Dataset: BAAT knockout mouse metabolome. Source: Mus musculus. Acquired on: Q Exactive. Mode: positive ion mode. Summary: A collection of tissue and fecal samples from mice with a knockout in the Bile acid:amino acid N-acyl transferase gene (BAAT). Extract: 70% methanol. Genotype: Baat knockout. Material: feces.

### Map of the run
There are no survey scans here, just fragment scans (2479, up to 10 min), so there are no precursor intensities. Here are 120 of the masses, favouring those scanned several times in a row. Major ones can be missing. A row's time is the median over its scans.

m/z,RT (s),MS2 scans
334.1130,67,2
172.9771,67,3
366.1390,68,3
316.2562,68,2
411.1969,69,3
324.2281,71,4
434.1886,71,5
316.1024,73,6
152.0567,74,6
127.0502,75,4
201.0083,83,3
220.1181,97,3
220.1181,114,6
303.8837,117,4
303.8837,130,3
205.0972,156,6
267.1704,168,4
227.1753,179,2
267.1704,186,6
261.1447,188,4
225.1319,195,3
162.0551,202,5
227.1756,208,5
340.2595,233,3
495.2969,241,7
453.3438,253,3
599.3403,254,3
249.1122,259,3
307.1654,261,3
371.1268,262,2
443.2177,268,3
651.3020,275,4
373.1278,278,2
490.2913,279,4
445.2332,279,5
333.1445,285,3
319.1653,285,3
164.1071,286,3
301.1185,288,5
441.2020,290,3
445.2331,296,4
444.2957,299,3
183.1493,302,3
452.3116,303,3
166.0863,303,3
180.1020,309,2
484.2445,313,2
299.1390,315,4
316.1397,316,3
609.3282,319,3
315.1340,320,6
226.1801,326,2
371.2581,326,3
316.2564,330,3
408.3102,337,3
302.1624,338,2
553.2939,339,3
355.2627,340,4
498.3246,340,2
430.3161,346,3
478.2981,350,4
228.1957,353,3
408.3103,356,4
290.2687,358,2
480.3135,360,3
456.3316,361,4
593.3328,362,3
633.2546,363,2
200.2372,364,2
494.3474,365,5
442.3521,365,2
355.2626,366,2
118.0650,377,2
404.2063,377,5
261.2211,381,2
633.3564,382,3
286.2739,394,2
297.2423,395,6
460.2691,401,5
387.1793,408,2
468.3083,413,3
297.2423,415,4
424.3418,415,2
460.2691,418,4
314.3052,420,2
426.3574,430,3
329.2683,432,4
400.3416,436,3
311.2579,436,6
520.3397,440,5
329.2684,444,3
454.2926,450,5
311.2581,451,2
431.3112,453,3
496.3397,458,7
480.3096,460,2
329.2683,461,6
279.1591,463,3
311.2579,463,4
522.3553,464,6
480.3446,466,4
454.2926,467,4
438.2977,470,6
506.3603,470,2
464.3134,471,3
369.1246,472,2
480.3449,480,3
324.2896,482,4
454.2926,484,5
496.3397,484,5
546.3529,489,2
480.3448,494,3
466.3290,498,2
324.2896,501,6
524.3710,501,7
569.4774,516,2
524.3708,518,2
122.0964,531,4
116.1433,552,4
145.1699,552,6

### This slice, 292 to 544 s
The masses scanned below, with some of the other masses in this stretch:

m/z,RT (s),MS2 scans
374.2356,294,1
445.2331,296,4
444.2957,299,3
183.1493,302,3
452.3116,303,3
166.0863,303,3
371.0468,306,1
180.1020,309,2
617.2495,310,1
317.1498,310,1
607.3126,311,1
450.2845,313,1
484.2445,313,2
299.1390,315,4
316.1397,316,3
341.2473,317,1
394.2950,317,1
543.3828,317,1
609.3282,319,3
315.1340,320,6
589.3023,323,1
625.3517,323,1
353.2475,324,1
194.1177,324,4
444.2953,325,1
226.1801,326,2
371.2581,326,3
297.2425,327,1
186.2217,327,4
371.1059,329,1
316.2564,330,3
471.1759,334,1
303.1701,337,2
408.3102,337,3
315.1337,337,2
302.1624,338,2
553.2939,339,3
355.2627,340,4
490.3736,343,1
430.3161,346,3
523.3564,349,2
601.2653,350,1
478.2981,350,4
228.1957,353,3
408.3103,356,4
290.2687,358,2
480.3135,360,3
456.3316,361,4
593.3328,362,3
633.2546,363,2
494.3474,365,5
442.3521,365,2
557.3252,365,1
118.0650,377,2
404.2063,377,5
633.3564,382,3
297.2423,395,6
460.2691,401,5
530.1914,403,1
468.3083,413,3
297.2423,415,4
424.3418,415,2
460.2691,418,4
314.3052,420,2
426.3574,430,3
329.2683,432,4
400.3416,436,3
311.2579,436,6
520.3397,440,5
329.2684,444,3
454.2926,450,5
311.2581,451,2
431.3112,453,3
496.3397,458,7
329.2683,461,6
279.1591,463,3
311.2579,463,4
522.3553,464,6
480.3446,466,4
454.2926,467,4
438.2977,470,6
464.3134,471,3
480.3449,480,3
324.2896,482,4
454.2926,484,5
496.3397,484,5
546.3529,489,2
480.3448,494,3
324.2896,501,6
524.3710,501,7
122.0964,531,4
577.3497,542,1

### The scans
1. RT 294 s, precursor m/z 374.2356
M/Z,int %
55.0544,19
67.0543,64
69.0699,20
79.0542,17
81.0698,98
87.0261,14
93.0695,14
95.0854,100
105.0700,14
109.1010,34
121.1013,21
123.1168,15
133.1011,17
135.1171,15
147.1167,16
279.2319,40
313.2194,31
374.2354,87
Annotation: Ion C19H36NO4S+; neutral C19H35NO4S, RDBE 3; structure open.
Peaks:
- m/z 374.2354 C19H36NO4S+ precursor
- m/z 313.2194 C18H33O2S+
- m/z 279.2319 C18H31O2+
- m/z 147.1167 C11H15+
- m/z 135.1171 C10H15+
- m/z 133.1011 C10H13+
- m/z 123.1168 C9H15+
- m/z 121.1013 C9H13+
- m/z 109.1010 C8H13+
- m/z 105.0700 C8H9+
- m/z 95.0854 C7H11+
- m/z 93.0695 C7H9+
- m/z 87.0261 C4H7S+
- m/z 81.0698 C6H9+
- m/z 79.0542 C6H7+
- m/z 69.0699 C5H9+
- m/z 67.0543 C5H7+
- m/z 55.0544 C4H7+

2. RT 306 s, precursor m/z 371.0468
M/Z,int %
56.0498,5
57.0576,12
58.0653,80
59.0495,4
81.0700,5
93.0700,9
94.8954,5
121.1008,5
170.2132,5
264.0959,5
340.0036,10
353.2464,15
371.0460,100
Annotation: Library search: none. Candidate ion formulas, none certain: C12H11N4O10+, score 0.63. Top candidate: [M+H]+ of C12H10N4O10. If C12H11N4O10+: assigned product ions: 340.0036 C11H6N3O10+, 56.0498 C3H6N+. Losses from the precursor: CH5N to 340.0036.

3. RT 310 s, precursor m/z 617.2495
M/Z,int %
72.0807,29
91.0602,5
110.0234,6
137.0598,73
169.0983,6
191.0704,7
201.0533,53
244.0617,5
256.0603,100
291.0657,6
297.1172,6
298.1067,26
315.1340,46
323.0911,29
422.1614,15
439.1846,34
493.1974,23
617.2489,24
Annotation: Ion C34H37N2O9+, likely [M+H]+ of C34H36N2O9; structure open. (p = 0.82).
Peaks:
- m/z 617.2489 C34H37N2O9+ precursor
- m/z 493.1974 C27H29N2O7+
- m/z 439.1846 C24H27N2O6+
- m/z 422.1614 C27H22N2O3+•
- m/z 323.0911 C19H15O5+
- m/z 315.1340 C17H19N2O4+
- m/z 298.1067 C17H16NO4+
- m/z 297.1172 C11H21O9+
- m/z 291.0657 C18H11O4+
- m/z 256.0603 C14H10NO4+
- m/z 191.0704 C11H11O3+
- m/z 137.0598 C8H9O2+
- m/z 110.0234 C5H4NO2+
- m/z 72.0807 C4H10N+

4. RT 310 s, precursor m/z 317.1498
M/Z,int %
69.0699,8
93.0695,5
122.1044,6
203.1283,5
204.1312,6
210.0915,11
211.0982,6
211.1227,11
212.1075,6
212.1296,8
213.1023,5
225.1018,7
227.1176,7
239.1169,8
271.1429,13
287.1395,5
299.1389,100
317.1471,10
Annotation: Ion C17H21N2O4+, likely [M+H]+ of C17H20N2O4; structure open. (p = 0.94). Class: Tetrapyrroles and derivatives.
Ranked candidates for C17H20N2O4 [M+H]+:
- 0.04 C=CC1=C(C)C(=O)NC1=Cc1[nH]c(OC)c(CCC(=O)O)c1C
- 0.04 CCC1=C2Cn3c(cc(C(O)C=O)c(COC)c3=O)C2=NCC1
- 0.03 C=CC1=C(C)C(=O)NC1=Cc1[nH]c(CO)c(CCC(=O)O)c1C (in silico)
- 0.89 not listed
Peaks:
- m/z 317.1471 C17H21N2O4+ precursor
- m/z 299.1389 C17H19N2O3+
- m/z 287.1395 C16H19N2O3+
- m/z 239.1169 C15H15N2O+
- m/z 227.1176 C14H15N2O+
- m/z 225.1018 C14H13N2O+
- m/z 213.1023 C13H13N2O+
- m/z 212.1075 C14H14NO+
- m/z 211.1227 C14H15N2+
- m/z 210.0915 C14H12NO+
- m/z 93.0695 C7H9+
- m/z 69.0699 C5H9+

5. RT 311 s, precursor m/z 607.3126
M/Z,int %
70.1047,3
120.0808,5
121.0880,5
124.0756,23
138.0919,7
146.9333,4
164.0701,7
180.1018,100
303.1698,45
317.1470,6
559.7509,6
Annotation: Ion C33H43N4O7+, likely [M+H]+ of C33H42N4O7; structure open. (p = 0.80). Class: Tetrapyrroles and derivatives.
Peaks:
- m/z 303.1698 C17H23N2O3+
- m/z 180.1018 C10H14NO2+
- m/z 164.0701 C9H10NO2+
- m/z 138.0919 C8H12NO+
- m/z 124.0756 C7H10NO+
- m/z 120.0808 C8H10N+

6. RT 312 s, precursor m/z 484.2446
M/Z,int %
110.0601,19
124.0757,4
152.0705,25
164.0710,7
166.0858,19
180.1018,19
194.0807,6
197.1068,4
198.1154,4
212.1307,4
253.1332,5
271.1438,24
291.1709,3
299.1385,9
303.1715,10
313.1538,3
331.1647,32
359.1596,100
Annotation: Ion C26H34N3O6+, likely [M+H]+ of C26H33N3O6; structure open. (p = 0.88). Class: Tetrapyrroles and derivatives.
Peaks:
- m/z 359.1596 C19H23N2O5+
- m/z 331.1647 C18H23N2O4+
- m/z 299.1385 C17H19N2O3+
- m/z 271.1438 C16H19N2O2+
- m/z 253.1332 C16H17N2O+
- m/z 197.1068 C13H13N2+
- m/z 194.0807 C10H12NO3+
- m/z 180.1018 C10H14NO2+
- m/z 166.0858 C9H12NO2+
- m/z 164.0710 C9H10NO2+
- m/z 152.0705 C8H10NO2+
- m/z 124.0757 C7H10NO+
- m/z 110.0601 C6H8NO+

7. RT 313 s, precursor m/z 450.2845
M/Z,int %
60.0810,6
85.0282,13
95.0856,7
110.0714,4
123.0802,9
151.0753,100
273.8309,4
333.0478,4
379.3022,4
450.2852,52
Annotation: Best ion formula, uncertain: C25H40NO6+. (p = 0.66).
Peaks:
- m/z 450.2852 C25H40NO6+ precursor
- m/z 151.0753 C9H11O2+
- m/z 123.0802 C8H11O+
- m/z 95.0856 C7H11+
- m/z 85.0282 C4H5O2+
- m/z 60.0810 C3H10N+

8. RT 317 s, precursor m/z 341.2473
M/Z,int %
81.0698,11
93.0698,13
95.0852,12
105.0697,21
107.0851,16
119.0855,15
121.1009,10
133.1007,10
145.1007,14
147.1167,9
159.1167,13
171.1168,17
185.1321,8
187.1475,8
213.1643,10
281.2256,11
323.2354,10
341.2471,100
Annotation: Ion C23H33O2+, likely [M+H-2H2O]+ of C23H36O4; structure open. (p = 0.83). Class: Steroids and steroid derivatives.
Peaks:
- m/z 341.2471 C23H33O2+ precursor
- m/z 281.2256 C21H29+
- m/z 213.1643 C16H21+
- m/z 187.1475 C14H19+
- m/z 185.1321 C14H17+
- m/z 171.1168 C13H15+
- m/z 159.1167 C12H15+
- m/z 147.1167 C11H15+
- m/z 145.1007 C11H13+
- m/z 133.1007 C10H13+
- m/z 121.1009 C9H13+
- m/z 119.0855 C9H11+
- m/z 107.0851 C8H11+
- m/z 105.0697 C8H9+
- m/z 95.0852 C7H11+
- m/z 93.0698 C7H9+
- m/z 81.0698 C6H9+

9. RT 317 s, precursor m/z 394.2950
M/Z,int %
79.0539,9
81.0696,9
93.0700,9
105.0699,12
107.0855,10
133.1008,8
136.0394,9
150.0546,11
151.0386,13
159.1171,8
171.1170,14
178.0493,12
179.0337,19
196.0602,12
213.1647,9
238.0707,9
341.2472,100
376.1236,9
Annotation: Appears at about the same time as scan 8, and together they fit one molecule, C23H36O4, as [M+H-2H2O]+ there and [M+NH4]+ here. The ion is then C23H40NO4+.
Peaks:
- m/z 341.2472 C23H33O2+
- m/z 196.0602 C9H10NO4+
- m/z 179.0337 C9H7O4+
- m/z 178.0493 C9H8NO3+
- m/z 171.1170 C13H15+
- m/z 159.1171 C12H15+
- m/z 151.0386 C8H7O3+
- m/z 150.0546 C8H8NO2+
- m/z 136.0394 C7H6NO2+
- m/z 133.1008 C10H13+
- m/z 107.0855 C8H11+
- m/z 105.0699 C8H9+
- m/z 93.0700 C7H9+
- m/z 81.0696 C6H9+
- m/z 79.0539 C6H7+

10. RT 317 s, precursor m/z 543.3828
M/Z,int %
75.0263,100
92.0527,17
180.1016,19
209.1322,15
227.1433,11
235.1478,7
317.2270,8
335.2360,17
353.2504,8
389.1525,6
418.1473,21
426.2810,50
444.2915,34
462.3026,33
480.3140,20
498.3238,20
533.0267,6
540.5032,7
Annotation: Best ion formula, uncertain: C29H55N2O5S+. A better scan would help confirm this. (p = 0.69).
Peaks:
- m/z 498.3238 C27H48NO5S+
- m/z 480.3140 C27H46NO4S+
- m/z 462.3026 C27H44NO3S+
- m/z 444.2915 C27H42NO2S+
- m/z 426.2810 C27H40NOS+
- m/z 353.2504 C21H37O2S+
- m/z 335.2360 C16H35N2O3S+
- m/z 227.1433 C16H19O+
- m/z 180.1016 C10H14NO2+
- m/z 92.0527 C3H10NS+
- m/z 75.0263 C3H7S+

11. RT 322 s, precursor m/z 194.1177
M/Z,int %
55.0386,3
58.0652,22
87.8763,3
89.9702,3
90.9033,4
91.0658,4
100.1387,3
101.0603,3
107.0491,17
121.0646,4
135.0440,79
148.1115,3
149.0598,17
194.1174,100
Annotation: Tentatively (4-carboxyphenyl)methyl-trimethylazanium, C[N+](C)(C)Cc1ccc(C(=O)O)cc1 (C11H16NO2, [M]+). (p = 0.55).
Ranked candidates for C11H16NO2 [M]+:
- 0.55 (4-carboxyphenyl)methyl-trimethylazanium, C[N+](C)(C)Cc1ccc(C(=O)O)cc1
- 0.06 (3-carboxyphenyl)methyl-trimethylazanium, C[N+](C)(C)Cc1cccc(C(=O)O)c1
- 0.39 not listed
Peaks:
- m/z 194.1174 C11H16NO2+ precursor
- m/z 149.0598 C9H9O2+
- m/z 148.1115 C10H14N+
- m/z 135.0440 C8H7O2+
- m/z 121.0646 C8H9O+
- m/z 107.0491 C7H7O+
- m/z 58.0652 C3H8N+

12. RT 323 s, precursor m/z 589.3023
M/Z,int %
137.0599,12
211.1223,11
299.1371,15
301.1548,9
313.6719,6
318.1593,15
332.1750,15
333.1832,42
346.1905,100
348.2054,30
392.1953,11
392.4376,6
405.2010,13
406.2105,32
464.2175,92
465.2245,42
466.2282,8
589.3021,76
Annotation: Ion C33H41N4O6+, likely [M+H]+ of C33H40N4O6; structure open. (p = 0.85). Class: Tetrapyrroles and derivatives.
Ranked candidates for C33H40N4O6 [M+H]+:
- 0.10 CC=C1C(=CC2=NC(=Cc3[nH]c(CC4NC(=O)C(CC)=C4C)c(C)c3CCC(=O)O)C(CCC(=O)O)=C2C)NC(=O)C1C (in silico)
- 0.90 not listed
Peaks:
- m/z 589.3021 C33H41N4O6+ precursor
- m/z 465.2245 C26H31N3O5+•
- m/z 464.2175 C26H30N3O5+
- m/z 406.2105 C21H30N2O6+•
- m/z 405.2010 C21H29N2O6+
- m/z 392.1953 C23H26N3O3+
- m/z 346.1905 C22H24N3O+
- m/z 333.1832 C21H23N3O+•
- m/z 332.1750 C21H22N3O+
- m/z 318.1593 C20H20N3O+
- m/z 301.1548 C17H21N2O3+
- m/z 299.1371 C14H21NO6+•
- m/z 211.1223 C14H15N2+
- m/z 137.0599 C8H9O2+

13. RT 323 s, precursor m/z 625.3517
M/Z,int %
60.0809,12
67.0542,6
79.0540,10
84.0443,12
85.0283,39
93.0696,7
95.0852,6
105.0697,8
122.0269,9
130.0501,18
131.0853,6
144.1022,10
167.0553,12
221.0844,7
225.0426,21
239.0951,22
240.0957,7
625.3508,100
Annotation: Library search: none. Formula: undetermined. By mass alone: 144.1022 C7H14NO2+, 131.0853 C10H11+, 130.0501 C5H8NO3+, 105.0697 C8H9+, 95.0852 C7H11+, 93.0696 C7H9+, 85.0283 C4H5O2+, 84.0443 C4H6NO+, 79.0540 C6H7+, 67.0542 C5H7+, 60.0809 C3H10N+. Possible markers: 85.0283 (the acylcarnitine marker), 84.0443 (glutamate or glutamine fragment).

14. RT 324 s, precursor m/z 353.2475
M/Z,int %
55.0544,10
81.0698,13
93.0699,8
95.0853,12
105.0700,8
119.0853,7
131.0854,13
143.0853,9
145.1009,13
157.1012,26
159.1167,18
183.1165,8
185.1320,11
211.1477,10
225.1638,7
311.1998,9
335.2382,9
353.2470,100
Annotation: The ion is C24H33O2+. A better scan would help confirm this. (p = 0.97).
Peaks:
- m/z 353.2470 C24H33O2+ precursor
- m/z 311.1998 C21H27O2+
- m/z 225.1638 C17H21+
- m/z 211.1477 C16H19+
- m/z 185.1320 C14H17+
- m/z 183.1165 C14H15+
- m/z 159.1167 C12H15+
- m/z 157.1012 C12H13+
- m/z 145.1009 C11H13+
- m/z 143.0853 C11H11+
- m/z 131.0854 C10H11+
- m/z 119.0853 C9H11+
- m/z 105.0700 C8H9+
- m/z 95.0853 C7H11+
- m/z 93.0699 C7H9+
- m/z 81.0698 C6H9+
- m/z 55.0544 C4H7+

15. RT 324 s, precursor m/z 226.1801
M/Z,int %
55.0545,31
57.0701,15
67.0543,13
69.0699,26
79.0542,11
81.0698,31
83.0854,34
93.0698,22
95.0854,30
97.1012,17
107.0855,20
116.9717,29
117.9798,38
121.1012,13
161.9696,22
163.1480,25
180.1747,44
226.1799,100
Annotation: Best ion formula, uncertain: C13H24NO2+. (p = 0.81).
Ranked candidates for C13H25NO3 [M+H-H2O]+:
- 0.11 13-amino-13-oxotridecanoic acid, NC(=O)CCCCCCCCCCCC(=O)O (in silico)
- 0.89 not listed
Peaks:
- m/z 226.1799 C13H24NO2+ precursor
- m/z 180.1747 C12H22N+
- m/z 163.1480 C12H19+
- m/z 121.1012 C9H13+
- m/z 107.0855 C8H11+
- m/z 97.1012 C7H13+
- m/z 95.0854 C7H11+
- m/z 93.0698 C7H9+
- m/z 83.0854 C6H11+
- m/z 81.0698 C6H9+
- m/z 79.0542 C6H7+
- m/z 69.0699 C5H9+
- m/z 67.0543 C5H7+
- m/z 57.0701 C4H9+
- m/z 55.0545 C4H7+

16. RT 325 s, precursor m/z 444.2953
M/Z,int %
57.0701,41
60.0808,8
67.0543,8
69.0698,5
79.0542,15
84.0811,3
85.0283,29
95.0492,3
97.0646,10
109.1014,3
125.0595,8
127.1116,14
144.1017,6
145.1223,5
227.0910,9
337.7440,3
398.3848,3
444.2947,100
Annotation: Ion C23H42NO7+, likely [M+H]+ of C23H41NO7; structure open. (p = 0.76). Class: Fatty Acyls.
Peaks:
- m/z 444.2947 C23H42NO7+ precursor
- m/z 227.0910 C11H15O5+
- m/z 145.1223 C8H17O2+
- m/z 144.1017 C7H14NO2+
- m/z 127.1116 C8H15O+
- m/z 125.0595 C7H9O2+
- m/z 109.1014 C8H13+
- m/z 97.0646 C6H9O+
- m/z 95.0492 C6H7O+
- m/z 85.0283 C4H5O2+
- m/z 84.0811 C5H10N+
- m/z 79.0542 C6H7+
- m/z 69.0698 C5H9+
- m/z 67.0543 C5H7+
- m/z 60.0808 C3H10N+
- m/z 57.0701 C4H9+

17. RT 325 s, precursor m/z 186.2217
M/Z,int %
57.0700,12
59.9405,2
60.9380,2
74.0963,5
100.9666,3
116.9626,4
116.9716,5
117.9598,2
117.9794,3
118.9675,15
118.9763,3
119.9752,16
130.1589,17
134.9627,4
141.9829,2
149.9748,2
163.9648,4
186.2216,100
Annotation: The ion is C12H28N+.

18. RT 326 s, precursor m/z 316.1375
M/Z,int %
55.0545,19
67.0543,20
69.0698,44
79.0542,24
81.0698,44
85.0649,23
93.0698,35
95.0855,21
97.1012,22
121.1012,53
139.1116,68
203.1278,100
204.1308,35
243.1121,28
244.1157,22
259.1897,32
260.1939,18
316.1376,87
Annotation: Best ion formula, uncertain: C17H19N2O4+. The selected precursor is its M+1 isotope peak. (p = 0.78)

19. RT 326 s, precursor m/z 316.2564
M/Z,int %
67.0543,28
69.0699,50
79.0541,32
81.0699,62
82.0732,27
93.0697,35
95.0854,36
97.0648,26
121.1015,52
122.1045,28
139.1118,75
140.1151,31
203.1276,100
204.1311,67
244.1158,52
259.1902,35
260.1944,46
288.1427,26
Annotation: Tentatively Dibutyl sebacate, CCCCOC(=O)CCCCCCCCC(=O)OCCCC (C18H34O4, [M+H]+). The selected precursor is its M+1 isotope peak. (p = 0.60)

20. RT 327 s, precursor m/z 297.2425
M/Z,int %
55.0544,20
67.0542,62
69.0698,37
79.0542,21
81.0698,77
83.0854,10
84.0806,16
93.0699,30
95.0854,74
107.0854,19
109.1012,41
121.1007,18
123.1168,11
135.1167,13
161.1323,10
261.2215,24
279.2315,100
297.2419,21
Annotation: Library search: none. Formula: undetermined. Losses from the precursor: H2O to 279.2315, 2 H2O to 261.2215. By mass alone: 135.1167 C10H15+, 123.1168 C9H15+, 121.1007 C9H13+, 109.1012 C8H13+, 107.0854 C8H11+, 95.0854 C7H11+, 93.0699 C7H9+, 84.0806 C5H10N+, 83.0854 C6H11+, 81.0698 C6H9+, 79.0542 C6H7+, 69.0698 C5H9+, 67.0542 C5H7+, 55.0544 C4H7+. Possible markers: 84.0806 (lysine or pipecolate immonium).

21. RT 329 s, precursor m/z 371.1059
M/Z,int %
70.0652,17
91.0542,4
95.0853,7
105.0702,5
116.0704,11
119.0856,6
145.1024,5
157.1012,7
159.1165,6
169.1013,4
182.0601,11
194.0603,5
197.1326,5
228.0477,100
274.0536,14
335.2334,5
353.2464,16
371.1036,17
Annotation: Best ion formula, uncertain: C19H19N2O4S+. (p = 0.75).
Peaks:
- m/z 371.1036 C19H19N2O4S+ precursor
- m/z 274.0536 C14H12NO3S+
- m/z 228.0477 C13H10NOS+
- m/z 197.1326 C15H17+
- m/z 194.0603 C13H8NO+
- m/z 182.0601 C12H8NO+
- m/z 159.1165 C12H15+
- m/z 157.1012 C12H13+
- m/z 119.0856 C9H11+
- m/z 116.0704 C5H10NO2+
- m/z 105.0702 C8H9+
- m/z 95.0853 C7H11+
- m/z 70.0652 C4H8N+

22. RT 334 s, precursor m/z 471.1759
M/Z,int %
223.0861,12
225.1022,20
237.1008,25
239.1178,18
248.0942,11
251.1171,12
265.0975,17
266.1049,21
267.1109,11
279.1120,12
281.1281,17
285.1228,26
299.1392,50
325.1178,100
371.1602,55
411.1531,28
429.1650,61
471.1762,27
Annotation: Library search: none. Formula: undetermined. Losses from the precursor: C2H2O to 429.1650, C6H10O4 to 325.1178.

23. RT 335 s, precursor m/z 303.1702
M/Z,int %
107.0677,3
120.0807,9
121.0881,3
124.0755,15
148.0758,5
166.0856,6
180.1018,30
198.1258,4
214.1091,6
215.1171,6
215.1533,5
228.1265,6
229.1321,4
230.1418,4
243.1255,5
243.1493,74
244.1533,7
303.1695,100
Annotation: Tentatively CCC1=C(C)C(=O)NC1=Cc1[nH]c(C)c(CCC(=O)O)c1C or a related isomer (C17H22N2O3, [M+H]+). (p = 0.51).
Ranked candidates for C17H22N2O3 [M+H]+:
- 0.36 CCC1=C(C)C(=O)NC1=Cc1[nH]c(C)c(CCC(=O)O)c1C
- 0.03 CCC1=C(CC)C(=Cc2[nH]cc(CCC(=O)O)c2C)NC1=O
- 0.61 not listed
Peaks:
- m/z 303.1695 C17H23N2O3+ precursor
- m/z 243.1493 C15H19N2O+
- m/z 215.1533 C14H19N2+
- m/z 215.1171 C13H15N2O+
- m/z 180.1018 C10H14NO2+
- m/z 166.0856 C9H12NO2+
- m/z 148.0758 C9H10NO+
- m/z 124.0755 C7H10NO+
- m/z 120.0807 C8H10N+

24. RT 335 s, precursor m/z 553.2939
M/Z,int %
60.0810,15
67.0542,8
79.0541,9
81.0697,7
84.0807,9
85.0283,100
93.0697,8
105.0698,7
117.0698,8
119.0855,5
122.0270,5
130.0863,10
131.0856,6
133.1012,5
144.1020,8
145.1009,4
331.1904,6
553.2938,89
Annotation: Best ion formula, uncertain: C26H46N2NaO7S+. Another ion of the same compound would help confirm this. (p = 0.64).
Peaks:
- m/z 553.2938 C26H46N2NaO7S+ precursor
- m/z 331.1904 C15H32NaO4S+
- m/z 144.1020 C7H14NO2+
- m/z 133.1012 C10H13+
- m/z 131.0856 C10H11+
- m/z 130.0863 C6H12NO2+
- m/z 122.0270 C3H8NO2S+
- m/z 119.0855 C9H11+
- m/z 117.0698 C9H9+
- m/z 105.0698 C8H9+
- m/z 93.0697 C7H9+
- m/z 85.0283 C4H5O2+
- m/z 84.0807 C5H10N+
- m/z 81.0697 C6H9+
- m/z 79.0541 C6H7+
- m/z 67.0542 C5H7+
- m/z 60.0810 C3H10N+

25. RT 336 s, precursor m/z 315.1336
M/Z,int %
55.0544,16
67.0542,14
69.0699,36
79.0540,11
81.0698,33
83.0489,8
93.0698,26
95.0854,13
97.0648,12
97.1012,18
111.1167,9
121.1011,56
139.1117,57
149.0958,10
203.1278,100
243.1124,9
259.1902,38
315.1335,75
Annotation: Best ion formula, uncertain: C17H19N2O4+. A better scan would help confirm this. (p = 0.89).
Peaks:
- m/z 315.1335 C17H19N2O4+ precursor
- m/z 243.1124 C14H15N2O2+
- m/z 149.0958 C10H13O+
- m/z 139.1117 C9H15O+
- m/z 121.1011 C9H13+
- m/z 97.1012 C7H13+
- m/z 97.0648 C6H9O+
- m/z 95.0854 C7H11+
- m/z 93.0698 C7H9+
- m/z 83.0489 C5H7O+
- m/z 81.0698 C6H9+
- m/z 79.0540 C6H7+
- m/z 69.0699 C5H9+
- m/z 67.0542 C5H7+
- m/z 55.0544 C4H7+

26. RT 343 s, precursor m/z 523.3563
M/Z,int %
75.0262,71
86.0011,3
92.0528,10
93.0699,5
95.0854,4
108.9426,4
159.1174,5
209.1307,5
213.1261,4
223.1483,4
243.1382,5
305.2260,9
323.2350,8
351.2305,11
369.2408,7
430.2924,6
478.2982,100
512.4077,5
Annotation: The ion is C29H51N2O4S+. Another ion of the same compound would help confirm this. (p = 0.92).
Peaks:
- m/z 478.2982 C27H44NO4S+
- m/z 351.2305 C16H35N2O4S+
- m/z 323.2350 C15H35N2O3S+
- m/z 305.2260 C15H33N2O2S+
- m/z 243.1382 C16H19O2+
- m/z 159.1174 C12H15+
- m/z 95.0854 C7H11+
- m/z 93.0699 C7H9+
- m/z 92.0528 C3H10NS+
- m/z 75.0262 C3H7S+

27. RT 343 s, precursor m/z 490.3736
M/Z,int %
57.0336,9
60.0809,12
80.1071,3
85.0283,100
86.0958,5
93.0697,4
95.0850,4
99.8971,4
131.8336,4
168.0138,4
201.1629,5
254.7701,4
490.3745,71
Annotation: Best ion formula, uncertain: C26H52NO7+. (p = 0.74).
Peaks:
- m/z 490.3745 C26H52NO7+ precursor
- m/z 201.1629 C15H21+
- m/z 168.0138 C3H6NO7+
- m/z 95.0850 C7H11+
- m/z 93.0697 C7H9+
- m/z 86.0958 C5H12N+
- m/z 85.0283 C4H5O2+
- m/z 60.0809 C3H10N+
- m/z 57.0336 C3H5O+

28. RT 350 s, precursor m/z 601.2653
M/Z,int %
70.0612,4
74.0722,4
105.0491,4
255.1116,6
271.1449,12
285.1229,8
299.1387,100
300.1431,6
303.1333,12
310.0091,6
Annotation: The ion is C33H37N4O7+. (p = 0.95). Class: Tetrapyrroles and derivatives.
Peaks:
- m/z 303.1333 C16H19N2O4+
- m/z 299.1387 C17H19N2O3+
- m/z 285.1229 C16H17N2O3+
- m/z 271.1449 C16H19N2O2+

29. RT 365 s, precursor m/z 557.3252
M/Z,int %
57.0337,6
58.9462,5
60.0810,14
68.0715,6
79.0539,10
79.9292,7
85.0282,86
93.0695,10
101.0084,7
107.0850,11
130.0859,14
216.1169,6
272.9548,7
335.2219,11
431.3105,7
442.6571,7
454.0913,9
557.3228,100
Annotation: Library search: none. Formula: undetermined. By mass alone: 130.0859 C6H12NO2+, 107.0850 C8H11+, 93.0695 C7H9+, 85.0282 C4H5O2+, 79.0539 C6H7+, 60.0810 C3H10N+, 57.0337 C3H5O+. Possible markers: 85.0282 (the acylcarnitine marker).

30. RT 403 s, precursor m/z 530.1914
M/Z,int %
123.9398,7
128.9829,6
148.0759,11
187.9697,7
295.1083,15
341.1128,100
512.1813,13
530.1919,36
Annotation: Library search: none. Candidate ion formulas, none certain: C29H28N3O7+, score 0.63. Top candidate: [M+H]+ of C29H27N3O7. If C29H28N3O7+: fragments: 512.1813 C29H26N3O6+, 341.1128 C18H17N2O5+, 295.1083 C17H15N2O3+, 148.0759 C9H10NO+. Losses from the precursor: H2O to 512.1813.

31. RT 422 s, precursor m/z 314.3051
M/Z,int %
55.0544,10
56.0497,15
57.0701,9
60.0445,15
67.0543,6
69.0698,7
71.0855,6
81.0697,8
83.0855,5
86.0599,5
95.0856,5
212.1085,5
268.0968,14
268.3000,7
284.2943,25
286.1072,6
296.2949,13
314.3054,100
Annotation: The ion is C19H40NO2+. (p = 1.00).
Ranked candidates for C19H39NO2 [M+H]+:
- 0.10 2-amino-1-hydroxynonadecan-3-one, CCCCCCCCCCCCCCCCC(=O)C(N)CO
- 0.90 not listed
Peaks:
- m/z 314.3054 C19H40NO2+ precursor
- m/z 296.2949 C19H38NO+
- m/z 284.2943 C18H38NO+
- m/z 268.3000 C18H38N+
- m/z 95.0856 C7H11+
- m/z 86.0599 C4H8NO+
- m/z 83.0855 C6H11+
- m/z 81.0697 C6H9+
- m/z 71.0855 C5H11+
- m/z 69.0698 C5H9+
- m/z 67.0543 C5H7+
- m/z 60.0445 C2H6NO+
- m/z 57.0701 C4H9+
- m/z 56.0497 C3H6N+
- m/z 55.0544 C4H7+

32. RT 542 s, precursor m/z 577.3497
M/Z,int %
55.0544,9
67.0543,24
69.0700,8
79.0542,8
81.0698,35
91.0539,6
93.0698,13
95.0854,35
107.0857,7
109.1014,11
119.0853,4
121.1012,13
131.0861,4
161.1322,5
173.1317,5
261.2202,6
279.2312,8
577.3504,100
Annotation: The ion is C34H50NaO6+. Another ion of the same compound would help confirm this. (p = 0.90).
Peaks:
- m/z 577.3504 C34H50NaO6+ precursor
- m/z 279.2312 C18H31O2+
- m/z 261.2202 C18H29O+
- m/z 173.1317 C13H17+
- m/z 161.1322 C12H17+
- m/z 131.0861 C10H11+
- m/z 121.1012 C9H13+
- m/z 119.0853 C9H11+
- m/z 109.1014 C8H13+
- m/z 107.0857 C8H11+
- m/z 95.0854 C7H11+
- m/z 93.0698 C7H9+
- m/z 91.0539 C7H7+
- m/z 81.0698 C6H9+
- m/z 79.0542 C6H7+
- m/z 69.0700 C5H9+
- m/z 67.0543 C5H7+
- m/z 55.0544 C4H7+

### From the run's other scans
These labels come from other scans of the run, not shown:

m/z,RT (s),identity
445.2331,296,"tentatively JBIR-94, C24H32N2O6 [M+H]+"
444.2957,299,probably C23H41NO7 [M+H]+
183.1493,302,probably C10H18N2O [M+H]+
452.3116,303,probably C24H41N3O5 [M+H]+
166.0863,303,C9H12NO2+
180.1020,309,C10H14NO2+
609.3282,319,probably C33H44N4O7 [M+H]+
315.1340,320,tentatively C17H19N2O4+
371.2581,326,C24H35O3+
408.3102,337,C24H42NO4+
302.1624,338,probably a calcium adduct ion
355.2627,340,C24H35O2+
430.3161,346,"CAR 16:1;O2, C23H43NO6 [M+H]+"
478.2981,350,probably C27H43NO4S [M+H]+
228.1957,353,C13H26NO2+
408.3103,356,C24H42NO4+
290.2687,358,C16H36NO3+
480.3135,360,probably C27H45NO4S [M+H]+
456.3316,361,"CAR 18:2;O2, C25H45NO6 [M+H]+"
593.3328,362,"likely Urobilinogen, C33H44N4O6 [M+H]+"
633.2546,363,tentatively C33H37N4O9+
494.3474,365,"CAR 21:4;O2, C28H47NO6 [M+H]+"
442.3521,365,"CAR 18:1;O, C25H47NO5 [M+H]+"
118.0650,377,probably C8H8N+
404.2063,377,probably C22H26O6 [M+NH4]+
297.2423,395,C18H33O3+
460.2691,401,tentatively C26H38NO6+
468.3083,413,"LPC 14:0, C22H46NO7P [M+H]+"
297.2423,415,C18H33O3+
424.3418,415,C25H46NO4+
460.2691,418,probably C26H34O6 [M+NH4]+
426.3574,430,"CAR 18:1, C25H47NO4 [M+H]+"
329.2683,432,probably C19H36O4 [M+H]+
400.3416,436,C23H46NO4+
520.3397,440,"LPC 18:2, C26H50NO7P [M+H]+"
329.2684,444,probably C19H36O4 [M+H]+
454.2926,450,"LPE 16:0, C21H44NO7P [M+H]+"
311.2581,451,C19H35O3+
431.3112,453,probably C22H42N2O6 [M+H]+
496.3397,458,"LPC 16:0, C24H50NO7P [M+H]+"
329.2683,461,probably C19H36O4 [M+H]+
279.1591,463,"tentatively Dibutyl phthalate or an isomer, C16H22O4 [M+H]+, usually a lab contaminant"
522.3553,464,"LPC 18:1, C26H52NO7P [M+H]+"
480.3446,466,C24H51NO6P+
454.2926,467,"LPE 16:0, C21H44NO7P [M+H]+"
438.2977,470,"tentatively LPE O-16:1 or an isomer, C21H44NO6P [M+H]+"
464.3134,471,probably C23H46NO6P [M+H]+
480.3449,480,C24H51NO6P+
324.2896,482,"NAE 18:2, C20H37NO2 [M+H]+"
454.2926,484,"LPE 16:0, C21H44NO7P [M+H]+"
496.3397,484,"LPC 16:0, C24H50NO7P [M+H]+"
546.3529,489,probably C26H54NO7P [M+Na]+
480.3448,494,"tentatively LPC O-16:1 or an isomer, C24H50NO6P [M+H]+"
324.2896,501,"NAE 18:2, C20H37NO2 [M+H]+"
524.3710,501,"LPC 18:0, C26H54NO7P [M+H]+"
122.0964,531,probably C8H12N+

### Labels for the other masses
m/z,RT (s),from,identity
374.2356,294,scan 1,C19H36NO4S+
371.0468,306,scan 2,no label
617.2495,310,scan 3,probably C34H36N2O9 [M+H]+
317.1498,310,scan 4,probably C17H20N2O4 [M+H]+
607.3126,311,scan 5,probably C33H42N4O7 [M+H]+
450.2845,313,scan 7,tentatively C25H40NO6+
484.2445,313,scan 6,probably C26H33N3O6 [M+H]+
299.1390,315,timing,probably [M+H-H2O]+ of the molecule that gives 317.1498 (C17H20N2O4)
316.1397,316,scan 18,perhaps an isotope peak of C17H19N2O4+
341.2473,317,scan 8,probably C23H36O4 [M+H-2H2O]+
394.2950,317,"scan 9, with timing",probably [M+NH4]+ of the molecule that gives 341.2473 (C23H36O4)
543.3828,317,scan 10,tentatively C29H55N2O5S+
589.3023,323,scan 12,probably C33H40N4O6 [M+H]+
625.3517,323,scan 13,no label
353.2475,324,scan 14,probably C24H33O2+
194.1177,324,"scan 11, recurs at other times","tentatively (4-carboxyphenyl)methyl-trimethylazanium, C11H16NO2 [M]+, usually a lab contaminant (perhaps background, or a peak's tail)"
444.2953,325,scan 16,probably C23H41NO7 [M+H]+
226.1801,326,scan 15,tentatively C13H24NO2+
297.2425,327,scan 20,no label
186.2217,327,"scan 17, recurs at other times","probably C12H28N+ (perhaps background, or a peak's tail)"
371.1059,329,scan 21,tentatively C19H19N2O4S+
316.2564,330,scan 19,perhaps an isotope peak of C18H35O4+
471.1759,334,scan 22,no label
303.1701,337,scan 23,"tentatively CCC1=C(C)C(=O)NC1=Cc1[nH]c(C)c(CCC(=O)O)c1C or an isomer, C17H22N2O3 [M+H]+"
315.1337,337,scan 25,tentatively C17H19N2O4+
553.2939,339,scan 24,tentatively C26H46N2NaO7S+
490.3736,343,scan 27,tentatively C26H52NO7+
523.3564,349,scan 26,probably C29H51N2O4S+
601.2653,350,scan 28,C33H37N4O7+
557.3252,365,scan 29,no label
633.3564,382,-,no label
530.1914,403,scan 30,no label
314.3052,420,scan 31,C19H40NO2+
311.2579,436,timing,probably [M+H-H2O]+ of the molecule that gives 329.2683 (C19H36O4)
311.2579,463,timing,probably [M+H-H2O]+ of the molecule that gives 329.2683 (C19H36O4)
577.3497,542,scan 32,probably C34H50NaO6+

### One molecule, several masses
- At 310 s, 2 masses probably come from one molecule, C17H20N2O4: 317.1498 [M+H]+ and 299.1390 [M+H-H2O]+.
- At 317 s, 2 masses probably come from one molecule, C23H36O4: 341.2473 [M+H-2H2O]+ and 394.2950 [M+NH4]+.
- At 432 s, 2 masses probably come from one molecule, C19H36O4: 329.2683 [M+H]+ and 311.2579 [M+H-H2O]+.
- At 461 s, 2 masses probably come from one molecule, C19H36O4: 329.2683 [M+H]+ and 311.2579 [M+H-H2O]+.